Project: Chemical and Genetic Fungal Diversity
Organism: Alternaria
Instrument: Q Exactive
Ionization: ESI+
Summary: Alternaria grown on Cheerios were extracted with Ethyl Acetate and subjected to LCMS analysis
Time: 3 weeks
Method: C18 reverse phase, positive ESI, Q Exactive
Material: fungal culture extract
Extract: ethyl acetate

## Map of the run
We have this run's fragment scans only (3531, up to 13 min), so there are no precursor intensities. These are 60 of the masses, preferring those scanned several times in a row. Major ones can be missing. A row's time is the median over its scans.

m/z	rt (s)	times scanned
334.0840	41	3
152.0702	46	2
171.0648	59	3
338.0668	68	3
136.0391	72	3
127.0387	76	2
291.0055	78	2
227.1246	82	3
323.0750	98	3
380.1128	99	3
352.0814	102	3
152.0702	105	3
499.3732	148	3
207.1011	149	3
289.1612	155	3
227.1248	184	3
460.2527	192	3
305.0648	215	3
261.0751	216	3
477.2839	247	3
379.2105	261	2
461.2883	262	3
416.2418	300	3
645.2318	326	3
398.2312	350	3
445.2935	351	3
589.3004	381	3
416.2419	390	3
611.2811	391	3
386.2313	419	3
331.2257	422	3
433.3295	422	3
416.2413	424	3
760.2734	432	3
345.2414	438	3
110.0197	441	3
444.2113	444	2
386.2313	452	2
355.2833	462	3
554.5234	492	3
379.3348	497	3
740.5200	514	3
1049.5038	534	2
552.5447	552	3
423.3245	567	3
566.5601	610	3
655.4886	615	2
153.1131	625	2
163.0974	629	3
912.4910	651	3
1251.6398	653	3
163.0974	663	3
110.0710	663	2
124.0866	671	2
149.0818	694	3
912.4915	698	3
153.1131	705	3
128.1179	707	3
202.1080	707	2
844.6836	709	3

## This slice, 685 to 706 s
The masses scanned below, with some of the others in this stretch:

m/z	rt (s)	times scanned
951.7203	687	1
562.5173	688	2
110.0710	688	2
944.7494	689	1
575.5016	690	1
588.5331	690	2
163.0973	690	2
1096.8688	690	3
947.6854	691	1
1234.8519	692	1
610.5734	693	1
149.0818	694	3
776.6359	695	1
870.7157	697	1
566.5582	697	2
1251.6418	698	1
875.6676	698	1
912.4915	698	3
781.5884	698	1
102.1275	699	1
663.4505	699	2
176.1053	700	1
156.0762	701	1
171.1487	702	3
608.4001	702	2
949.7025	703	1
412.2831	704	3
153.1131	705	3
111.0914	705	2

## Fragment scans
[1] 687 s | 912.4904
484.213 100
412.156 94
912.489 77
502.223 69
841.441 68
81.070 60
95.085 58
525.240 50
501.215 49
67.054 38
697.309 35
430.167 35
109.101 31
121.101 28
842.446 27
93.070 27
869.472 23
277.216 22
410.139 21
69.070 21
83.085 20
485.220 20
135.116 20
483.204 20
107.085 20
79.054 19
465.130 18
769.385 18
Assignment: Small ions: 135.116 C10H15+, 121.101 C9H13+, 109.101 C8H13+, 107.085 C8H11+, 95.085 C7H11+, 93.070 C7H9+, 83.085 C6H11+, 81.070 C6H9+, 79.054 C6H7+, 69.070 C5H9+, 67.054 C5H7+.

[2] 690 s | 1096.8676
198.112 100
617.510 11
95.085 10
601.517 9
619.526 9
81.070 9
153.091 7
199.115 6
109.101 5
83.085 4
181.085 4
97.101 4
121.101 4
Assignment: Small ions: 109.101 C8H13+, 95.085 C7H11+, 81.070 C6H9+.

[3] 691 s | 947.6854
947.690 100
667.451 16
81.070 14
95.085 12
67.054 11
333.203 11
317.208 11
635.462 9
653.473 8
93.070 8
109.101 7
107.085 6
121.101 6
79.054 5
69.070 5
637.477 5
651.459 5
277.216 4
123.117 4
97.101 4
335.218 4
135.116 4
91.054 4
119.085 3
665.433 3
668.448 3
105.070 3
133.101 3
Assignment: Small ions: 135.116 C10H15+, 133.101 C10H13+, 123.117 C9H15+, 121.101 C9H13+, 119.085 C9H11+, 109.101 C8H13+, 107.085 C8H11+, 105.070 C8H9+, 97.101 C7H13+, 95.085 C7H11+, 93.070 C7H9+, 91.054 C7H7+, 81.070 C6H9+, 79.054 C6H7+, 69.070 C5H9+, 67.054 C5H7+. Possible markers: 91.054 (benzyl or tropylium).

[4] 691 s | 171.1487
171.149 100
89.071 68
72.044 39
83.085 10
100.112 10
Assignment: Ion C9H19N2O+, likely [M+H]+ of C9H18N2O; structure open.
Fragment ions: m/z 72.044 C3H6NO+ (C6H13N lost) | m/z 83.085 C6H11+ (C3H8N2O lost) | m/z 89.071 C3H9N2O+ (C6H10 lost) | m/z 100.112 C6H14N+ (C3H5NO lost) | m/z 171.149 precursor
Ranked candidates for C9H18N2O [M+H]+: 3-Cyclohexyl-1,1-dimethylurea, CN(C)C(=O)NC1CCCCC1 0.28 | none of these 0.72

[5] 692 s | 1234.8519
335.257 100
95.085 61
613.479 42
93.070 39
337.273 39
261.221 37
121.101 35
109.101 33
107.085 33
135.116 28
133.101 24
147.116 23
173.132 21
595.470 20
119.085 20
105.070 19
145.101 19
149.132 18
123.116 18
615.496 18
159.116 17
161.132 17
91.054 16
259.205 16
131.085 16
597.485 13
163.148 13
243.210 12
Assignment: Tentative composition C64H125NNaO17S+. Another ion of the same compound would help confirm this.
Fragment ions: m/z 91.054 C7H7+ | m/z 93.070 C7H9+ | m/z 95.085 C7H11+ | m/z 105.070 C8H9+ | m/z 107.085 C8H11+ | m/z 109.101 C8H13+ | m/z 119.085 C9H11+ | m/z 121.101 C9H13+ | m/z 123.116 C9H15+ | m/z 131.085 C10H11+ | m/z 133.101 C10H13+ | m/z 135.116 C10H15+ | m/z 145.101 C11H13+ | m/z 147.116 C11H15+ | m/z 149.132 C11H17+ | m/z 159.116 C12H15+ | m/z 161.132 C12H17+ | m/z 163.148 C12H19+ | m/z 173.132 C13H17+ | m/z 243.210 C18H27+ | m/z 259.205 C18H27O+ | m/z 261.221 C18H29O+ | m/z 335.257 C21H35O3+ | m/z 337.273 C21H37O3+

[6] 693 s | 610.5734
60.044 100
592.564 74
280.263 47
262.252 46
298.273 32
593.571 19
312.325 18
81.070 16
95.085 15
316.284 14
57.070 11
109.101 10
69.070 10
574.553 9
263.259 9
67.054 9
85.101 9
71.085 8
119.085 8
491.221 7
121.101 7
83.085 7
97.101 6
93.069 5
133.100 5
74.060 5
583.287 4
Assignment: A weak lead: Cer 38:1;O3, C38H75NO4, [M+H]+.
Fragment ions: m/z 57.070 C4H9+ | m/z 60.044 C2H6NO+ | m/z 67.054 C5H7+ | m/z 69.070 C5H9+ | m/z 71.085 C5H11+ | m/z 74.060 C3H8NO+ | m/z 81.070 C6H9+ | m/z 83.085 C6H11+ | m/z 85.101 C6H13+ | m/z 93.069 C7H9+ | m/z 95.085 C7H11+ | m/z 97.101 C7H13+ | m/z 109.101 C8H13+ | m/z 119.085 C9H11+ | m/z 121.101 C9H13+ | m/z 133.100 C10H13+ | m/z 262.252 C18H32N+ | m/z 280.263 C18H34NO+ | m/z 298.273 C18H36NO2+ | m/z 312.325 C20H42NO+ | m/z 316.284 C18H38NO3+ | m/z 574.553 C38H72NO2+ (2 H2O lost) | m/z 592.564 C38H74NO3+ (H2O lost)

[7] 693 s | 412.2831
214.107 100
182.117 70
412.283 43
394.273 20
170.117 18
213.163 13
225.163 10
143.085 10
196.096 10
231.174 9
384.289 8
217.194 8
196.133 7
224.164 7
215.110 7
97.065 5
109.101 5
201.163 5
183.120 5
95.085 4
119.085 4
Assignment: The ion is C26H38NO3+.
Fragment ions: m/z 95.085 C7H11+ | m/z 97.065 C6H9O+ | m/z 109.101 C8H13+ | m/z 119.085 C9H11+ | m/z 143.085 C11H11+ | m/z 170.117 C9H16NO2+ | m/z 182.117 C10H16NO2+ | m/z 196.096 C10H14NO3+ | m/z 196.133 C11H18NO2+ | m/z 201.163 C15H21+ | m/z 213.163 C16H21+ | m/z 217.194 C16H25+ | m/z 224.164 C13H22NO2+ | m/z 225.163 C17H21+ | m/z 231.174 C16H23O+ | m/z 384.289 C25H38NO2+ (CO lost) | m/z 394.273 C26H36NO2+ (H2O lost) | m/z 412.283 precursor

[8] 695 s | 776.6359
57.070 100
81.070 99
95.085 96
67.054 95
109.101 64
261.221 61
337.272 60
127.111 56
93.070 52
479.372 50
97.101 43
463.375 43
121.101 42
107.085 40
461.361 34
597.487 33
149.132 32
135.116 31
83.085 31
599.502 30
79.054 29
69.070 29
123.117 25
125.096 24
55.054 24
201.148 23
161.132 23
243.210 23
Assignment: Small ions: 161.132 C12H17+, 149.132 C11H17+, 135.116 C10H15+, 127.111 C8H15O+, 125.096 C8H13O+, 123.117 C9H15+, 121.101 C9H13+, 109.101 C8H13+, 107.085 C8H11+, 97.101 C7H13+, 95.085 C7H11+, 93.070 C7H9+, 83.085 C6H11+, 81.070 C6H9+, 79.054 C6H7+, 69.070 C5H9+, 67.054 C5H7+, 57.070 C4H9+, 55.054 C4H7+.

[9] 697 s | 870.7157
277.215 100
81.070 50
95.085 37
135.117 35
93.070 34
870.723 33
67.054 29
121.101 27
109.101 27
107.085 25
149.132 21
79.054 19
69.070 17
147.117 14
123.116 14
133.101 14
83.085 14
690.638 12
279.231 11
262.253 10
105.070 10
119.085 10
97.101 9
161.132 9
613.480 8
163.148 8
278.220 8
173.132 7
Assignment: Small ions: 173.132 C13H17+, 163.148 C12H19+, 161.132 C12H17+, 149.132 C11H17+, 147.117 C11H15+, 135.117 C10H15+, 133.101 C10H13+, 123.116 C9H15+, 121.101 C9H13+, 119.085 C9H11+, 109.101 C8H13+, 107.085 C8H11+, 105.070 C8H9+, 97.101 C7H13+, 95.085 C7H11+, 93.070 C7H9+, 83.085 C6H11+, 81.070 C6H9+, 79.054 C6H7+, 69.070 C5H9+, 67.054 C5H7+.

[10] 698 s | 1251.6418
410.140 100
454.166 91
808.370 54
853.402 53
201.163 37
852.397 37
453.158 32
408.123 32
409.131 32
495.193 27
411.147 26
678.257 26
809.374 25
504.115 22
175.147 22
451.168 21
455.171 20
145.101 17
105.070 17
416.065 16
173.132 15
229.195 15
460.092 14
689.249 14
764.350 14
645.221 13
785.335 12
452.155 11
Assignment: Small ions: 173.132 C13H17+, 145.101 C11H13+, 105.070 C8H9+.

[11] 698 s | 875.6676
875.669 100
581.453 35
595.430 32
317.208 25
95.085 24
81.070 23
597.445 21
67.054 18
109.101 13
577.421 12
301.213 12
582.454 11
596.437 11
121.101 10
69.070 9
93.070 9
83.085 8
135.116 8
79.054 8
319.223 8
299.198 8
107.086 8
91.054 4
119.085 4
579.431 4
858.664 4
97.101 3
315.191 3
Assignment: Small ions: 135.116 C10H15+, 121.101 C9H13+, 119.085 C9H11+, 109.101 C8H13+, 107.086 C8H11+, 97.101 C7H13+, 95.085 C7H11+, 93.070 C7H9+, 91.054 C7H7+, 83.085 C6H11+, 81.070 C6H9+, 79.054 C6H7+, 69.070 C5H9+, 67.054 C5H7+.

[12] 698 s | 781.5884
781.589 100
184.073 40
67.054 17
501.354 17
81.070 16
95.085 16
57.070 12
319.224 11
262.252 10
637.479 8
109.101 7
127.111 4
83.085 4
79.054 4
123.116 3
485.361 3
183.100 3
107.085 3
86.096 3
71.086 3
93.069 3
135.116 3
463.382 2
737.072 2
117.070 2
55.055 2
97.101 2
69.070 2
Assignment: Small ions: 135.116 C10H15+, 127.111 C8H15O+, 123.116 C9H15+, 117.070 C9H9+, 109.101 C8H13+, 107.085 C8H11+, 97.101 C7H13+, 95.085 C7H11+, 93.069 C7H9+, 86.096 C5H12N+, 83.085 C6H11+, 81.070 C6H9+, 79.054 C6H7+, 71.086 C5H11+, 69.070 C5H9+, 67.054 C5H7+, 57.070 C4H9+, 55.055 C4H7+.

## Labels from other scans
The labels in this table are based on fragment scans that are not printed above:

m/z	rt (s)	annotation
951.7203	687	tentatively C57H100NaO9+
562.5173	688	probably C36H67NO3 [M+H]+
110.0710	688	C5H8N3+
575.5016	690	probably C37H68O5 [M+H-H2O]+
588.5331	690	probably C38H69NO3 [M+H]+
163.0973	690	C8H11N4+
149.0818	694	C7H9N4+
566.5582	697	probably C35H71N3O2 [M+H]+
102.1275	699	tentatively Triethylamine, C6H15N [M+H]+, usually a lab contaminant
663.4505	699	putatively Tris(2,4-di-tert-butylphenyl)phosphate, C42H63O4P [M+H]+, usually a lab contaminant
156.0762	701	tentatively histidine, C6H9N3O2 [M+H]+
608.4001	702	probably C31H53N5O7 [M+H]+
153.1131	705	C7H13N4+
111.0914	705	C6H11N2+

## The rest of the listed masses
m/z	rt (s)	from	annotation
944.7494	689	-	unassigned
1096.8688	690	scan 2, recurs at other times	unassigned (perhaps background, or a peak's tail)
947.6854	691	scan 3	unassigned
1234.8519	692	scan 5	tentatively C64H125NNaO17S+
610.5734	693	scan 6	tentatively Cer 38:1;O3, C38H75NO4 [M+H]+
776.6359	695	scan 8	unassigned
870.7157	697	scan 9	unassigned
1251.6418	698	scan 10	unassigned
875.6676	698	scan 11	unassigned
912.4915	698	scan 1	unassigned
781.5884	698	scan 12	unassigned
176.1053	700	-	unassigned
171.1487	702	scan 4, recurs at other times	probably C9H18N2O [M+H]+ (perhaps background, or a peak's tail)
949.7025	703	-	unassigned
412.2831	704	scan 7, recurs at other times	C26H38NO3+ (perhaps background, or a peak's tail)